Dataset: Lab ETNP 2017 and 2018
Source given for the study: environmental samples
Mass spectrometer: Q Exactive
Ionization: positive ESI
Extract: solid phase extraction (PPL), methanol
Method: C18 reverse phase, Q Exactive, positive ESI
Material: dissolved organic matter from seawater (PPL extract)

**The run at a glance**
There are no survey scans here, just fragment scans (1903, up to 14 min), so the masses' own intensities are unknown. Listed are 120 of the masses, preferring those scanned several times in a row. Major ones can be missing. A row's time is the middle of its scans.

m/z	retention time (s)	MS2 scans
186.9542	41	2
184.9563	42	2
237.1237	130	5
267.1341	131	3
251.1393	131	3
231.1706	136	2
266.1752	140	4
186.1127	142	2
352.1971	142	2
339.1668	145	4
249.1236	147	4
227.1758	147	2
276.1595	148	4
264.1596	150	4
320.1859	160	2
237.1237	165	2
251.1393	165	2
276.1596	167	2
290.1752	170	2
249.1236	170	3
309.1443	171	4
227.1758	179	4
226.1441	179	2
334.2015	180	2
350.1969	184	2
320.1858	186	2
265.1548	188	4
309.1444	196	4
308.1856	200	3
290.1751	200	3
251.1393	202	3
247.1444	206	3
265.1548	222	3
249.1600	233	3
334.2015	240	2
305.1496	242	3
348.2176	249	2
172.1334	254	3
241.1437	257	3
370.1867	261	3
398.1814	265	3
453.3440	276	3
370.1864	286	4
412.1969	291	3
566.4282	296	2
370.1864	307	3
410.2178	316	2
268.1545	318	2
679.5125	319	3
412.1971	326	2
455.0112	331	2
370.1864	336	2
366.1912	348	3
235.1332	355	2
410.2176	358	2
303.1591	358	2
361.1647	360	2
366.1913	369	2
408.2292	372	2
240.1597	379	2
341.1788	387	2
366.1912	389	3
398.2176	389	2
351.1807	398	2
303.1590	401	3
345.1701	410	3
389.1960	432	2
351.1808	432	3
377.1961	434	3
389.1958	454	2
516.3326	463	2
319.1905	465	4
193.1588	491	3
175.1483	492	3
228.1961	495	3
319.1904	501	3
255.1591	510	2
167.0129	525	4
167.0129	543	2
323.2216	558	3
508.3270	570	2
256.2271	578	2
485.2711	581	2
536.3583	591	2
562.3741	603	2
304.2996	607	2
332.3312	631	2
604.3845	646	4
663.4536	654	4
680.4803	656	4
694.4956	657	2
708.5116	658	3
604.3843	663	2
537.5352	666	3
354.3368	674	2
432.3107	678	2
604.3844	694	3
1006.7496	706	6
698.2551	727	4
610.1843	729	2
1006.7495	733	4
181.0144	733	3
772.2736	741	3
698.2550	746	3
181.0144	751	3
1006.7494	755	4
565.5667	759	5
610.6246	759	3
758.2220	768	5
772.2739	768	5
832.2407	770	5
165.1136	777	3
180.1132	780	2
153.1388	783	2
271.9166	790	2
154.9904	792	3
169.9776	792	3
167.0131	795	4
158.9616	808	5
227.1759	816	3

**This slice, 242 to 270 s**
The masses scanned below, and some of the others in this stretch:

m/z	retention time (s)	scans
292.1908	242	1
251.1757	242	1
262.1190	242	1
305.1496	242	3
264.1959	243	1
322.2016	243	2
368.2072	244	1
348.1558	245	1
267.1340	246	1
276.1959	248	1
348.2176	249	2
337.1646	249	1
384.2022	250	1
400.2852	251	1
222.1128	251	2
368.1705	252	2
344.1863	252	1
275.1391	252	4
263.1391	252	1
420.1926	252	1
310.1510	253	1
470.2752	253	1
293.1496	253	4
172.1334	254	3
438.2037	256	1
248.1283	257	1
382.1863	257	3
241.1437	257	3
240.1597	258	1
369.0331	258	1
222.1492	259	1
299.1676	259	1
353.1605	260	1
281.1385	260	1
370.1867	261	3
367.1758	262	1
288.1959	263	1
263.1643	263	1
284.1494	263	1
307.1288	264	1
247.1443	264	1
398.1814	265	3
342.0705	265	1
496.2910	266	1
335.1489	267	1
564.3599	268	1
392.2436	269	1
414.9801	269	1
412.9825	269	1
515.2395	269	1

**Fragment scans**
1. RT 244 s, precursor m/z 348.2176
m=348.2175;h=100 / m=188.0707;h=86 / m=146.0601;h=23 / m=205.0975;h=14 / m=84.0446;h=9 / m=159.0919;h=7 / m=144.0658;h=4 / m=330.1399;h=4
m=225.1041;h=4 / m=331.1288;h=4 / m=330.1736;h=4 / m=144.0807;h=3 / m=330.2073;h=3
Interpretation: Ion formula probably C20H30NO4+. (p = 0.73).
Peaks:
84.0446: C4H6NO+
144.0658: C6H10NO3+
146.0601: C9H8NO+
188.0707: C11H10NO2+ (loss of C9H20O2)
348.2175: C20H30NO4+ (precursor)

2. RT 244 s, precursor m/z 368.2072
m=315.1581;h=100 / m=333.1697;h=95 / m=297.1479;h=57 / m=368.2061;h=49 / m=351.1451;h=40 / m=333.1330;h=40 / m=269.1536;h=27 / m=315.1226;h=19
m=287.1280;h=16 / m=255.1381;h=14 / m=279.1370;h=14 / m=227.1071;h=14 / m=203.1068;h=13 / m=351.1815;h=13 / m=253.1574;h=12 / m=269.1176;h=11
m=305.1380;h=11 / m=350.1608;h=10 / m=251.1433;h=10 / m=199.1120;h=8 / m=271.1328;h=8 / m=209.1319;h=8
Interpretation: Likely formula C19H26O6 ([M+NH4]+, ion C19H30NO6+). (p = 0.99).
Peaks:
199.1120: C14H15O+
203.1068: C13H15O2+ (loss of C6H15NO4)
209.1319: C16H17+
251.1433: C18H19O+
255.1381: C17H19O2+
269.1176: C17H17O3+
269.1536: C18H21O2+
271.1328: C17H19O3+
279.1370: C19H19O2+
287.1280: C17H19O4+
297.1479: C19H21O3+
305.1380: C17H21O5+
315.1581: C19H23O4+ (loss of 2 H2O + NH3)
333.1697: C19H25O5+ (loss of H2O + NH3)
351.1815: C19H27O6+ (loss of NH3)
368.2061: C19H30NO6+ (precursor)

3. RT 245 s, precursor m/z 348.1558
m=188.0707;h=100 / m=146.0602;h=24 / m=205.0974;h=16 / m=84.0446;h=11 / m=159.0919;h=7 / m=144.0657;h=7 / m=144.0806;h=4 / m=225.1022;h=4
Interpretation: Likely formula C17H21N3O5 ([M+H]+, ion C17H22N3O5+). (p = 0.96). Class: Carboxylic acids and derivatives.
Peaks:
84.0446: C4H6NO+
144.0657: C6H10NO3+
146.0602: C9H8NO+
159.0919: C10H11N2+ (loss of C7H11NO5)
188.0707: C11H10NO2+ (loss of C6H12N2O3)
205.0974: C11H13N2O2+ (loss of C6H9NO3)

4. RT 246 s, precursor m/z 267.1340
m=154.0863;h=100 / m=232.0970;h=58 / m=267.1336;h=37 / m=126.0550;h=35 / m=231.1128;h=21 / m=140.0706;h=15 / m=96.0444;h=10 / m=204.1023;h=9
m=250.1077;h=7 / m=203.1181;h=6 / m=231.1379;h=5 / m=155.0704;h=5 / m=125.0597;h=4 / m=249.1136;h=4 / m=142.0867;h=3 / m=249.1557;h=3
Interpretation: Ion formula C13H19N2O4+; adduct and structure open. (p = 0.97).
Peaks:
96.0444: C5H6NO+ (loss of C8H13NO3)
125.0597: C7H9O2+ (loss of C6H10N2O2)
126.0550: C6H8NO2+ (loss of C7H11NO2)
140.0706: C7H10NO2+ (loss of C6H9NO2)
154.0863: C8H12NO2+ (loss of C5H7NO2)
155.0704: C8H11O3+ (loss of C5H8N2O)
203.1181: C12H15N2O+ (loss of CH2O2 + H2O)
204.1023: C12H14NO2+ (loss of CH5NO2)
231.1128: C13H15N2O2+ (loss of 2 H2O)
232.0970: C13H14NO3+ (loss of H2O + NH3)
250.1077: C13H16NO4+ (loss of NH3)
267.1336: C13H19N2O4+ (precursor)

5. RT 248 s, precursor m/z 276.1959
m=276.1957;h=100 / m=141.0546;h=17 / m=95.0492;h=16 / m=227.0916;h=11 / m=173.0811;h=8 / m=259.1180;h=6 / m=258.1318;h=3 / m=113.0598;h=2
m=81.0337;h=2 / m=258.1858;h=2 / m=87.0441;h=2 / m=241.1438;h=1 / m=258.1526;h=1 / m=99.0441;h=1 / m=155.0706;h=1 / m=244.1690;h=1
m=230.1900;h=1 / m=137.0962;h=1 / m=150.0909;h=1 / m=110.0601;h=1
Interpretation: Ion formula probably C17H26NO2+.

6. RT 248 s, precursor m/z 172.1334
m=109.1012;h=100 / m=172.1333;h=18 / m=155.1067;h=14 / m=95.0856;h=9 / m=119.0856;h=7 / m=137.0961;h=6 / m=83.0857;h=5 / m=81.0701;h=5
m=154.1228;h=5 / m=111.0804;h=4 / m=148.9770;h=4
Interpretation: Likely formula C9H14O2 ([M+NH4]+, ion C9H18NO2+). (p = 0.83).
Peaks:
81.0701: C6H9+ (loss of C3H9NO2)
83.0857: C6H11+ (loss of C3H7NO2)
95.0856: C7H11+ (loss of C2H7NO2)
109.1012: C8H13+ (loss of CH5NO2)
111.0804: C7H11O+ (loss of C2H7NO)
119.0856: C9H11+ (loss of 2 H2O + NH3)
137.0961: C9H13O+ (loss of H2O + NH3)
154.1228: C9H16NO+ (loss of H2O)
155.1067: C9H15O2+ (loss of NH3)
172.1333: C9H18NO2+ (precursor)

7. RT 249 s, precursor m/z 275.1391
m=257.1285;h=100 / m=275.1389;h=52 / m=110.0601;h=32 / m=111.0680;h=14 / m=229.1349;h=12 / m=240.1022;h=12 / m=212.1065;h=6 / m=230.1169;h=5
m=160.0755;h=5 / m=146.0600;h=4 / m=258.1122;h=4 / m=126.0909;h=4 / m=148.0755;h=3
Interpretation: Ion formula C15H19N2O3+; adduct and structure open. (p = 1.00).
Peaks:
110.0601: C6H8NO+ (loss of C9H11NO2)
146.0600: C9H8NO+ (loss of C6H11NO2)
160.0755: C10H10NO+ (loss of C5H9NO2)
212.1065: C14H14NO+ (loss of CH5NO2)
230.1169: C14H16NO2+ (loss of CH3NO)
240.1022: C15H14NO2+ (loss of H2O + NH3)
257.1285: C15H17N2O2+ (loss of H2O)
258.1122: C15H16NO3+ (loss of NH3)
275.1389: C15H19N2O3+ (precursor)

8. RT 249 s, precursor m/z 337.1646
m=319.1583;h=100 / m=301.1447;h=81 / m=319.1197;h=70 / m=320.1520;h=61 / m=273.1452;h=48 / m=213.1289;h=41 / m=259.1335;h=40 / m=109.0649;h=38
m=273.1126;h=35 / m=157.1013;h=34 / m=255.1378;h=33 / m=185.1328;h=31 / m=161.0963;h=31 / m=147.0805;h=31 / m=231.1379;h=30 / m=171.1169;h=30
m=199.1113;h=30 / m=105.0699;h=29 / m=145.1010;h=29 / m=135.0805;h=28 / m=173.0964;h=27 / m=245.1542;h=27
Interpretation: Neutral losses: C6H12O6 to 157.1013. Fragments with one fitting formula: 171.1169 C13H15+, 157.1013 C12H13+, 145.1010 C11H13+, 135.0805 C9H11O+, 109.0649 C7H9O+, 105.0699 C8H9+. Formula: undetermined. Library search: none.

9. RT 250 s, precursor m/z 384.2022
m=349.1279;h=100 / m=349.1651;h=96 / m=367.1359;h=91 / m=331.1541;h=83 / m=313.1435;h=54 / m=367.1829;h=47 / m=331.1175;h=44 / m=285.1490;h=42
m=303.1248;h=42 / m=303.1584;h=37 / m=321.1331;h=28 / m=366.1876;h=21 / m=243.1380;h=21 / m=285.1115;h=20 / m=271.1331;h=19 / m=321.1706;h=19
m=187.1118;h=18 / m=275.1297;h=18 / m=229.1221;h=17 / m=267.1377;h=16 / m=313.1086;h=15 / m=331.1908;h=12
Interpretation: Likely formula C19H26O7 ([M+NH4]+, ion C19H30NO7+). (p = 0.96).
Peaks:
187.1118: C13H15O+ (loss of C6H15NO6)
243.1380: C16H19O2+
267.1377: C18H19O2+
271.1331: C17H19O3+
285.1115: C17H17O4+
285.1490: C18H21O3+
303.1584: C18H23O4+
313.1435: C19H21O4+
321.1331: C17H21O6+
321.1706: C18H25O5+ (loss of CH5NO2)
331.1541: C19H23O5+ (loss of 2 H2O + NH3)
349.1651: C19H25O6+ (loss of H2O + NH3)

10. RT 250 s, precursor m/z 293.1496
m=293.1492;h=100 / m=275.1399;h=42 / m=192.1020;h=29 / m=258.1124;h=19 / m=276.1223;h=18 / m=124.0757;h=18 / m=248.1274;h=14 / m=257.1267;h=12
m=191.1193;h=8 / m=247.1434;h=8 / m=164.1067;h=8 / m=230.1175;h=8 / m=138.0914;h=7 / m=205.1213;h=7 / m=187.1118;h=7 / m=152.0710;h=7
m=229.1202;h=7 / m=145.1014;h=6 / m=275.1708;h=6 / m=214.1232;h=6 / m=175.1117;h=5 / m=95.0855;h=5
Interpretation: Ion formula C15H21N2O4+; adduct and structure open. (p = 0.99).
Peaks:
95.0855: C7H11+ (loss of C8H10N2O4)
124.0757: C7H10NO+ (loss of C8H11NO3)
138.0914: C8H12NO+ (loss of C7H9NO3)
145.1014: C11H13+ (loss of C4H8N2O4)
152.0710: C8H10NO2+ (loss of C7H11NO2)
164.1067: C10H14NO+ (loss of C5H7NO3)
175.1117: C12H15O+ (loss of C3H6N2O3)
187.1118: C13H15O+ (loss of C2H6N2O3)
192.1020: C11H14NO2+ (loss of C4H7NO2)
205.1213: C13H17O2+ (loss of C2H4N2O2)
214.1232: C14H16NO+ (loss of CH5NO3)
230.1175: C14H16NO2+ (loss of CH5NO2)
247.1434: C14H19N2O2+ (loss of CH2O2)
248.1274: C14H18NO3+ (loss of CH3NO)
258.1124: C15H16NO3+ (loss of H2O + NH3)
275.1399: C15H19N2O3+ (loss of H2O)
276.1223: C15H18NO4+ (loss of NH3)
293.1492: C15H21N2O4+ (precursor)
Possible structures for C15H20N2O4 [M+H]+ (probability):
Bripiodionen, CC(C)C1OC(=C2C(=O)C(CC(N)=O)N=C2O)C=CC1C 0.12
Epiderstatin, CC1CC(C)C(O)=NC1=CC(=O)CC1CC(=O)N=C(O)C1 0.12
CC1CC(C)C(O)=C(C(=N)CC2CC(=O)NC(=O)C2)C1=O 0.03
other 0.73

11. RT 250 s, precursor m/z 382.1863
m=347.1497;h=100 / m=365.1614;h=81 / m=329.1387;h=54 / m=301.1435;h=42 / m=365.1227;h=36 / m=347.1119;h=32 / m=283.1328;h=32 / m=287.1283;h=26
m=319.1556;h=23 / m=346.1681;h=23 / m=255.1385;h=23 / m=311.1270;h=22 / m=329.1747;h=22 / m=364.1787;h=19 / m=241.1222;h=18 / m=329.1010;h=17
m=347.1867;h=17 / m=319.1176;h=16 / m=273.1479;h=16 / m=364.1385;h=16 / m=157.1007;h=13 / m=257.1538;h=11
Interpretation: Likely formula C19H24O7 ([M+NH4]+, ion C19H28NO7+). (p = 0.94).
Peaks:
157.1007: C12H13+
241.1222: C16H17O2+
255.1385: C17H19O2+
257.1538: C17H21O2+ (loss of C2H7NO5)
273.1479: C17H21O3+ (loss of C2H7NO4)
283.1328: C18H19O3+
287.1283: C17H19O4+
301.1435: C18H21O4+
311.1270: C19H19O4+
319.1176: C17H19O6+
329.1387: C19H21O5+ (loss of 2 H2O + NH3)
347.1497: C19H23O6+ (loss of H2O + NH3)

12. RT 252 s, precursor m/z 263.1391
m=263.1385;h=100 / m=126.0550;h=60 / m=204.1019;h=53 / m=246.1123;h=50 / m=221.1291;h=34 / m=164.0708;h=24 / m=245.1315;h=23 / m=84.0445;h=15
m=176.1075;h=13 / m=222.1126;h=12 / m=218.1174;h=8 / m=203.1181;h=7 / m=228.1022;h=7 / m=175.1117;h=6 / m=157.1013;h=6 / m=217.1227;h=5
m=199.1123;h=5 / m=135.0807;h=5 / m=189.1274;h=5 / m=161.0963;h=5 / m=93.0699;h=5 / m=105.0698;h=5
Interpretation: Ion formula C14H19N2O3+; adduct and structure open. (p = 1.00).
Peaks:
84.0445: C4H6NO+ (loss of C10H13NO2)
93.0699: C7H9+ (loss of C7H10N2O3)
105.0698: C8H9+ (loss of C6H10N2O3)
126.0550: C6H8NO2+ (loss of C8H11NO)
135.0807: C9H11O+ (loss of C5H8N2O2)
157.1013: C12H13+ (loss of C2H6N2O3)
161.0963: C11H13O+ (loss of C3H6N2O2)
164.0708: C9H10NO2+ (loss of C5H9NO)
175.1117: C12H15O+ (loss of C2H4N2O2)
176.1075: C11H14NO+ (loss of C3H5NO2)
189.1274: C13H17O+ (loss of CH2N2O2)
203.1181: C12H15N2O+ (loss of C2H4O2)
204.1019: C12H14NO2+ (loss of C2H5NO)
218.1174: C13H16NO2+ (loss of CH3NO)
221.1291: C12H17N2O2+ (loss of C2H2O)
222.1126: C12H16NO3+ (loss of C2H3N)
228.1022: C14H14NO2+ (loss of H2O + NH3)
246.1123: C14H16NO3+ (loss of NH3)
263.1385: C14H19N2O3+ (precursor)

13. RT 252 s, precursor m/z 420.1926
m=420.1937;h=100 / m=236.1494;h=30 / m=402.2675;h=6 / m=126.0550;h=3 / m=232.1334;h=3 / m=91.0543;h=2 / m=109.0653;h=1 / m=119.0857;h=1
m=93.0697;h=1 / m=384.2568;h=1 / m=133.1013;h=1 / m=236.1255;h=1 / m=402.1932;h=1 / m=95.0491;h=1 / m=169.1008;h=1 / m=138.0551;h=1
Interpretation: Fragments with one fitting formula: 126.0550 C6H8NO2+, 91.0543 C7H7+. Formula: undetermined. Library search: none.

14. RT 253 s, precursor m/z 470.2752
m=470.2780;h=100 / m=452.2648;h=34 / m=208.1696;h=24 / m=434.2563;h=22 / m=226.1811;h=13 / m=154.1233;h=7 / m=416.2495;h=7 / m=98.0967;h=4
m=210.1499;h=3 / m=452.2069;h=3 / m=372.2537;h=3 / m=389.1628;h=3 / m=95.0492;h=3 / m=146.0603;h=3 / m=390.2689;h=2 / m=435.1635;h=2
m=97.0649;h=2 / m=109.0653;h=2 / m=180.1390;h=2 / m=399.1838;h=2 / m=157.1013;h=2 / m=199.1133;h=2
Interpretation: Neutral losses: H2O to 452.2648. Fragments with one fitting formula: 157.1013 C12H13+, 154.1233 C9H16NO+, 109.0653 C7H9O+, 98.0967 C6H12N+, 97.0649 C6H9O+, 95.0492 C6H7O+. Formula: undetermined. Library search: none.

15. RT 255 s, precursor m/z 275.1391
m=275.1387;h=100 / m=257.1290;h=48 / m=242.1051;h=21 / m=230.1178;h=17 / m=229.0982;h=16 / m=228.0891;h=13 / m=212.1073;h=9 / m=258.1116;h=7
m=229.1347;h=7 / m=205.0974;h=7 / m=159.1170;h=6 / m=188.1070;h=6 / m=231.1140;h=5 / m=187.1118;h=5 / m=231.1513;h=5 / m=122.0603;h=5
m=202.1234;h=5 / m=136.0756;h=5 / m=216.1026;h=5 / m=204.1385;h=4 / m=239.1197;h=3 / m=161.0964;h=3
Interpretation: Ion formula C15H19N2O3+; adduct and structure open. (p = 0.99).
Peaks:
122.0603: C7H8NO+ (loss of C8H11NO2)
136.0756: C8H10NO+ (loss of C7H9NO2)
159.1170: C12H15+ (loss of C3H4N2O3)
161.0964: C11H13O+ (loss of C4H6N2O2)
187.1118: C13H15O+ (loss of C2H4N2O2)
188.1070: C12H14NO+ (loss of C3H5NO2)
202.1234: C13H16NO+ (loss of C2H3NO2)
204.1385: C13H18NO+ (loss of C2HNO2)
205.0974: C11H13N2O2+ (loss of C4H6O)
212.1073: C14H14NO+ (loss of CH5NO2)
216.1026: C13H14NO2+ (loss of C2H5NO)
228.0891: C13H12N2O2+•
229.0982: C13H13N2O2+ (loss of C2H6O)
230.1178: C14H16NO2+ (loss of CH3NO)
242.1051: C14H14N2O2+•
257.1290: C15H17N2O2+ (loss of H2O)
258.1116: C15H16NO3+ (loss of NH3)
275.1387: C15H19N2O3+ (precursor)

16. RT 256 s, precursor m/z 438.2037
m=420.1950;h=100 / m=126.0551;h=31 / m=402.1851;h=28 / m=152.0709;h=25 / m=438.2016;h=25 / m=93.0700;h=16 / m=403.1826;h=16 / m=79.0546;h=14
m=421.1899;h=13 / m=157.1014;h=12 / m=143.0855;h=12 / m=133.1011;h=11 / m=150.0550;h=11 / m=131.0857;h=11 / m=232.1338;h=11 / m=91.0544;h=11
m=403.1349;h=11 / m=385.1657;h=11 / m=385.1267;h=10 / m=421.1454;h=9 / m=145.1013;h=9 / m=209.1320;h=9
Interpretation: Fragments with one fitting formula: 157.1014 C12H13+, 152.0709 C8H10NO2+, 145.1013 C11H13+, 143.0855 C11H11+, 133.1011 C10H13+, 131.0857 C10H11+, 126.0551 C6H8NO2+, 93.0700 C7H9+, 91.0544 C7H7+, 79.0546 C6H7+. Formula: undetermined. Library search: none.

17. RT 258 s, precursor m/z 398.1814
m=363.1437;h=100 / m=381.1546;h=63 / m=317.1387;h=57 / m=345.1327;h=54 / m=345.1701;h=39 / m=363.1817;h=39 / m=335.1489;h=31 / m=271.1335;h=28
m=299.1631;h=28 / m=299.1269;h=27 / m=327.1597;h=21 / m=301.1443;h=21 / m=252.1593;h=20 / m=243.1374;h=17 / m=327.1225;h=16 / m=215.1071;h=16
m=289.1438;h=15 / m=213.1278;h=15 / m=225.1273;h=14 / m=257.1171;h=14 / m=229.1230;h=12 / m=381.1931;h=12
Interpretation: Likely formula C19H24O8 ([M+NH4]+, ion C19H28NO8+). (p = 0.95).
Peaks:
213.1278: C15H17O+ (loss of C4H11NO7)
215.1071: C14H15O2+ (loss of C5H13NO6)
225.1273: C16H17O+
229.1230: C15H17O2+ (loss of C4H11NO6)
243.1374: C16H19O2+ (loss of C3H9NO6)
252.1593: C14H22NO3+ (loss of C5H6O5)
257.1171: C16H17O3+
271.1335: C17H19O3+
289.1438: C17H21O4+ (loss of C2H7NO4)
299.1269: C18H19O4+
301.1443: C18H21O4+
317.1387: C18H21O5+
327.1225: C19H19O5+
335.1489: C18H23O6+ (loss of CH5NO2)
345.1327: C19H21O6+ (loss of 2 H2O + NH3)
363.1437: C19H23O7+ (loss of H2O + NH3)
381.1546: C19H25O8+ (loss of NH3)

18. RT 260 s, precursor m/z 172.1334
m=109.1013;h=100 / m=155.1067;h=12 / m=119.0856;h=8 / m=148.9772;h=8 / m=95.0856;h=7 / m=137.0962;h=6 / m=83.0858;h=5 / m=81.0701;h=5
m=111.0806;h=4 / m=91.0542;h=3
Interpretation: Likely formula C9H14O2 ([M+NH4]+, ion C9H18NO2+). (p = 0.83).
Peaks:
81.0701: C6H9+ (loss of C3H9NO2)
83.0858: C6H11+ (loss of C3H7NO2)
95.0856: C7H11+ (loss of C2H7NO2)
109.1013: C8H13+ (loss of CH5NO2)
119.0856: C9H11+ (loss of 2 H2O + NH3)
137.0962: C9H13O+ (loss of H2O + NH3)
155.1067: C9H15O2+ (loss of NH3)

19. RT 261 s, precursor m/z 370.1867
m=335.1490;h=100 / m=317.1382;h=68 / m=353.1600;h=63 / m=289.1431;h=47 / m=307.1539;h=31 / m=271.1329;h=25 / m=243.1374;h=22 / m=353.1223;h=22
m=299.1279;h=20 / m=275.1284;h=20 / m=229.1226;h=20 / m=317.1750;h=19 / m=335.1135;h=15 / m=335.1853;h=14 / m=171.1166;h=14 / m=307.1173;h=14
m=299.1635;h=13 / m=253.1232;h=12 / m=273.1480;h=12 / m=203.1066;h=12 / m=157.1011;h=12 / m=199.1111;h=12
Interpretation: Likely formula C18H24O7 ([M+NH4]+, ion C18H28NO7+). (p = 0.98).
Peaks:
157.1011: C12H13+
171.1166: C13H15+ (loss of C5H13NO7)
199.1111: C14H15O+
203.1066: C13H15O2+ (loss of C5H13NO5)
229.1226: C15H17O2+
243.1374: C16H19O2+
253.1232: C17H17O2+
271.1329: C17H19O3+
273.1480: C17H21O3+
275.1284: C16H19O4+
289.1431: C17H21O4+
299.1279: C18H19O4+
307.1173: C16H19O6+
307.1539: C17H23O5+ (loss of CH5NO2)
317.1382: C18H21O5+ (loss of 2 H2O + NH3)
335.1490: C18H23O6+ (loss of H2O + NH3)
353.1600: C18H25O7+ (loss of NH3)

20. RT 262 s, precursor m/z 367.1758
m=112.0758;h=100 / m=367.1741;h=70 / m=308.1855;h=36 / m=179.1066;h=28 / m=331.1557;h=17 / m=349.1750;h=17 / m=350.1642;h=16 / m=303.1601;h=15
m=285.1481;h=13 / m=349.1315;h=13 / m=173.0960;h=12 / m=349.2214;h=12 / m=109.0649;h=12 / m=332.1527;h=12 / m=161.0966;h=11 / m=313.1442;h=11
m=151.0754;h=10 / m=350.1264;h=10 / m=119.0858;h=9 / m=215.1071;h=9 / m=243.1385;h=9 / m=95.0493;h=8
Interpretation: Ion formula C19H27O7+; adduct and structure open. This scan alone may not settle the call.

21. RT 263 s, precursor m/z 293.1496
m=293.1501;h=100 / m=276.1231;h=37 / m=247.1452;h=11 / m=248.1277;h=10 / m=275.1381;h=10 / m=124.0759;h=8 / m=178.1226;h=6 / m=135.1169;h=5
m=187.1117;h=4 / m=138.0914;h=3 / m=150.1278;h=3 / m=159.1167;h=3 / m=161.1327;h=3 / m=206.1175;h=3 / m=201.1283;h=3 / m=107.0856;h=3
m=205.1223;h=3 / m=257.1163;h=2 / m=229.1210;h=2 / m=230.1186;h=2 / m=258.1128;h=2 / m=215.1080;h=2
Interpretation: Likely formula C15H20N2O4 ([M+H]+, ion C15H21N2O4+). (p = 0.73).
Peaks:
107.0856: C8H11+ (loss of C7H10N2O4)
124.0759: C7H10NO+ (loss of C8H11NO3)
135.1169: C10H15+ (loss of C5H6N2O4)
138.0914: C8H12NO+ (loss of C7H9NO3)
150.1278: C10H16N+ (loss of C5H5NO4)
159.1167: C12H15+ (loss of C3H6N2O4)
161.1327: C12H17+ (loss of C3H4N2O4)
178.1226: C11H16NO+ (loss of C4H5NO3)
187.1117: C13H15O+ (loss of C2H6N2O3)
201.1283: C14H17O+ (loss of CH4N2O3)
205.1223: C13H17O2+ (loss of C2H4N2O2)
206.1175: C12H16NO2+ (loss of C3H5NO2)
230.1186: C14H16NO2+ (loss of CH5NO2)
247.1452: C14H19N2O2+ (loss of CH2O2)
248.1277: C14H18NO3+ (loss of CH3NO)
258.1128: C15H16NO3+ (loss of H2O + NH3)
275.1381: C15H19N2O3+ (loss of H2O)
276.1231: C15H18NO4+ (loss of NH3)
293.1501: C15H21N2O4+ (precursor)
Possible structures for C15H20N2O4 [M+H]+ (probability):
Bripiodionen, CC(C)C1OC(=C2C(=O)C(CC(N)=O)N=C2O)C=CC1C 0.17
Epiderstatin, CC1CC(C)C(O)=NC1=CC(=O)CC1CC(=O)N=C(O)C1 0.09
other 0.74

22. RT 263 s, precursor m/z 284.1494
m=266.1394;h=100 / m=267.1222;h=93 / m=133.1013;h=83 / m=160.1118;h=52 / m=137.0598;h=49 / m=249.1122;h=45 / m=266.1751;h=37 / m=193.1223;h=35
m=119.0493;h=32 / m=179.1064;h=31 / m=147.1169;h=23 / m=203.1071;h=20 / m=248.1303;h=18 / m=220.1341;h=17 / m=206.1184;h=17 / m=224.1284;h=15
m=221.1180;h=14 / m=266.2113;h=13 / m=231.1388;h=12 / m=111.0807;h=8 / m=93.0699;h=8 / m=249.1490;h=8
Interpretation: Ion formula C14H22NO5+; adduct and structure open. (p = 0.99).
Peaks:
93.0699: C7H9+ (loss of C7H13NO5)
111.0807: C7H11O+ (loss of C7H11NO4)
119.0493: C8H7O+ (loss of C6H15NO4)
133.1013: C10H13+ (loss of C4H9NO5)
137.0598: C8H9O2+ (loss of C6H13NO3)
147.1169: C11H15+ (loss of C3H7NO5)
160.1118: C11H14N+ (loss of C3H8O5)
179.1064: C11H15O2+ (loss of C3H7NO3)
193.1223: C12H17O2+ (loss of C2H5NO3)
203.1071: C13H15O2+
206.1184: C12H16NO2+ (loss of C2H6O3)
220.1341: C13H18NO2+ (loss of CH2O2 + H2O)
221.1180: C13H17O3+ (loss of CH5NO2)
224.1284: C12H18NO3+ (loss of C2H4O2)
249.1122: C14H17O4+ (loss of H2O + NH3)
266.1394: C14H20NO4+ (loss of H2O)
267.1222: C14H19O5+ (loss of NH3)

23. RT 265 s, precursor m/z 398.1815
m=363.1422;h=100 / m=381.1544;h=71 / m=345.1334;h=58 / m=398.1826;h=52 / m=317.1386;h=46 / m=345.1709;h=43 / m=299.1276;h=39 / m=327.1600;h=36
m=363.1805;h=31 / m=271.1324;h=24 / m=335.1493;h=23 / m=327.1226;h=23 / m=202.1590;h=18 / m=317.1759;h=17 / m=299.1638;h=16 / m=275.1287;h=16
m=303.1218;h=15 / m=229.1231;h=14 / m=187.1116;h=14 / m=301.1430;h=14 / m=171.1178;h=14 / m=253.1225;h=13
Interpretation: Likely formula C19H24O8 ([M+NH4]+, ion C19H28NO8+). (p = 0.96).
Peaks:
171.1178: C13H15+
187.1116: C13H15O+
202.1590: C14H20N+ (loss of C5H8O8)
229.1231: C15H17O2+ (loss of C4H11NO6)
253.1225: C17H17O2+
271.1324: C17H19O3+
275.1287: C16H19O4+ (loss of C3H9NO4)
299.1276: C18H19O4+
301.1430: C18H21O4+
303.1218: C17H19O5+
317.1386: C18H21O5+
327.1226: C19H19O5+
335.1493: C18H23O6+ (loss of CH5NO2)
345.1334: C19H21O6+ (loss of 2 H2O + NH3)
363.1422: C19H23O7+ (loss of H2O + NH3)
381.1544: C19H25O8+ (loss of NH3)
398.1826: C19H28NO8+ (precursor)

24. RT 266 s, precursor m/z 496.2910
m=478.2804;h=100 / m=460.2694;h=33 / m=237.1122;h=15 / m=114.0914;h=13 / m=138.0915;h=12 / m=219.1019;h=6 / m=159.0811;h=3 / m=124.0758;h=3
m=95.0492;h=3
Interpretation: Ion formula C26H42NO8+; adduct and structure open. (p = 0.99).
Peaks:
114.0914: C6H12NO+
138.0915: C8H12NO+
219.1019: C13H15O3+
237.1122: C13H17O4+
460.2694: C26H38NO6+ (loss of 2 H2O)
478.2804: C26H40NO7+ (loss of H2O)

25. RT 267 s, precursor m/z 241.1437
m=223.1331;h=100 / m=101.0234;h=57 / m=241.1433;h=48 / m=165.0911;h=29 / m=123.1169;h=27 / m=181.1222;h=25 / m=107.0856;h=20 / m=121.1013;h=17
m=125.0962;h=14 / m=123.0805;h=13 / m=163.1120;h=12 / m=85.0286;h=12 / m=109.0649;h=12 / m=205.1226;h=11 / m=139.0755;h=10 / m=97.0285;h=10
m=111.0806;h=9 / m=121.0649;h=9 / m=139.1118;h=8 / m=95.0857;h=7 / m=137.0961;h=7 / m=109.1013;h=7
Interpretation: Likely formula C13H20O4 ([M+H]+, ion C13H21O4+). (p = 0.94).
Peaks:
85.0286: C4H5O2+ (loss of C9H16O2)
95.0857: C7H11+ (loss of C6H10O4)
97.0285: C5H5O2+ (loss of C8H16O2)
101.0234: C4H5O3+ (loss of C9H16O)
107.0856: C8H11+ (loss of C5H10O4)
109.0649: C7H9O+ (loss of C6H12O3)
109.1013: C8H13+ (loss of C5H8O4)
111.0806: C7H11O+ (loss of C6H10O3)
121.0649: C8H9O+ (loss of C5H12O3)
121.1013: C9H13+ (loss of C4H8O4)
123.0805: C8H11O+ (loss of C5H10O3)
123.1169: C9H15+ (loss of C4H6O4)
125.0962: C8H13O+ (loss of C5H8O3)
137.0961: C9H13O+ (loss of C4H8O3)
139.0755: C8H11O2+ (loss of C5H10O2)
139.1118: C9H15O+ (loss of C4H6O3)
163.1120: C11H15O+ (loss of C2H6O3)
165.0911: C10H13O2+ (loss of C3H8O2)
181.1222: C11H17O2+ (loss of C2H4O2)
205.1226: C13H17O2+ (loss of 2 H2O)
223.1331: C13H19O3+ (loss of H2O)
241.1433: C13H21O4+ (precursor)

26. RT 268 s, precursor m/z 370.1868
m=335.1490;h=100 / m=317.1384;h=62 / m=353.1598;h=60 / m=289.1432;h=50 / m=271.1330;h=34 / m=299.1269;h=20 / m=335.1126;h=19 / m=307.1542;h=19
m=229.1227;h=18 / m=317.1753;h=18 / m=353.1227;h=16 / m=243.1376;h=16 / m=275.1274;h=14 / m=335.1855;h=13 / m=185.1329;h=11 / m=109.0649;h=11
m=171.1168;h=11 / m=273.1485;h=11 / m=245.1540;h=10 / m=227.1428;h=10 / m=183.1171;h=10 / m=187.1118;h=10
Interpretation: Likely formula C18H24O7 ([M+NH4]+, ion C18H28NO7+). (p = 0.97).
Peaks:
109.0649: C7H9O+
171.1168: C13H15+ (loss of C5H13NO7)
183.1171: C14H15+
185.1329: C14H17+ (loss of C4H11NO7)
187.1118: C13H15O+ (loss of C5H13NO6)
227.1428: C16H19O+
229.1227: C15H17O2+
243.1376: C16H19O2+
245.1540: C16H21O2+ (loss of C2H7NO5)
271.1330: C17H19O3+
273.1485: C17H21O3+
275.1274: C16H19O4+
289.1432: C17H21O4+
299.1269: C18H19O4+
307.1542: C17H23O5+ (loss of CH5NO2)
317.1384: C18H21O5+ (loss of 2 H2O + NH3)
335.1490: C18H23O6+ (loss of H2O + NH3)
353.1598: C18H25O7+ (loss of NH3)

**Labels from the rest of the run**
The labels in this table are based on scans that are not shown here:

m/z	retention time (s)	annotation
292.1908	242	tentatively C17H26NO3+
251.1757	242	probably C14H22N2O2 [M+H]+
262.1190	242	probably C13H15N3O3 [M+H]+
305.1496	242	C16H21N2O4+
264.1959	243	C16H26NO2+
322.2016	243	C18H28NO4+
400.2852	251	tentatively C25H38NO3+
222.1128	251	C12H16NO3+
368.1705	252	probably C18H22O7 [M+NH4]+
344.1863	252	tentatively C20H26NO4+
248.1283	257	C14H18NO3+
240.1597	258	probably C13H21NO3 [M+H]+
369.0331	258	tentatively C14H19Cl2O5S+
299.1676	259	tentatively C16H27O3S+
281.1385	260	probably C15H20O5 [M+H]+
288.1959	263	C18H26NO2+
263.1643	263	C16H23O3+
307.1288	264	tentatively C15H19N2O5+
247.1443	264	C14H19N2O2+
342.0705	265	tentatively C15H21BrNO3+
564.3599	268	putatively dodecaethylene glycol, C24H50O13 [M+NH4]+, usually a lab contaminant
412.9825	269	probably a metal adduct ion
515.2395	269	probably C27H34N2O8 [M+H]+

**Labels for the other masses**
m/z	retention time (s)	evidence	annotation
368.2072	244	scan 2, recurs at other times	probably C19H26O6 [M+NH4]+ (perhaps background, or a peak's tail)
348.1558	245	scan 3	probably C17H21N3O5 [M+H]+
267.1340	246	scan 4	C13H19N2O4+
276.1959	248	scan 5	tentatively C17H26NO2+
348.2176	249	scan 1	tentatively C20H30NO4+
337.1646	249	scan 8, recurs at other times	unknown (perhaps background, or a peak's tail)
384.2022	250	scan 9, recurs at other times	probably C19H26O7 [M+NH4]+ (perhaps background, or a peak's tail)
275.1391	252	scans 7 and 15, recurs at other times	C15H19N2O3+ (perhaps background, or a peak's tail)
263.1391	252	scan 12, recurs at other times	C14H19N2O3+ (perhaps background, or a peak's tail)
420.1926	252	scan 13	unknown
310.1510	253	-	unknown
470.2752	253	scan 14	unknown
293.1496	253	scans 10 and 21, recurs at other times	probably C15H20N2O4 [M+H]+ (perhaps background, or a peak's tail)
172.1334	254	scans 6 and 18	probably C9H14O2 [M+NH4]+
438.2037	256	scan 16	unknown
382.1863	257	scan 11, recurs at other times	probably C19H24O7 [M+NH4]+ (perhaps background, or a peak's tail)
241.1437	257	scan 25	probably C13H20O4 [M+H]+
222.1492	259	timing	probably [M+H-H2O]+ of the molecule that gives 240.1597 (C13H21NO3)
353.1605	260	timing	probably [M+H]+ of the molecule that gives 370.1867 (C18H24O7)
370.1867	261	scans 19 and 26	probably C18H24O7 [M+NH4]+
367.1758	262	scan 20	probably C19H27O7+
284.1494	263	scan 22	C14H22NO5+
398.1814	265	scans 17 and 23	probably C19H24O8 [M+NH4]+
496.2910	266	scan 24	C26H42NO8+
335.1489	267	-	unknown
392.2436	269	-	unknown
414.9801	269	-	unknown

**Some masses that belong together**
- At 258 s, 2 masses probably come from one molecule, C13H21NO3: 240.1597 [M+H]+ and 222.1492 [M+H-H2O]+.
- At 261 s, 2 masses probably come from one molecule, C18H24O7: 370.1867 [M+NH4]+ and 353.1605 [M+H]+.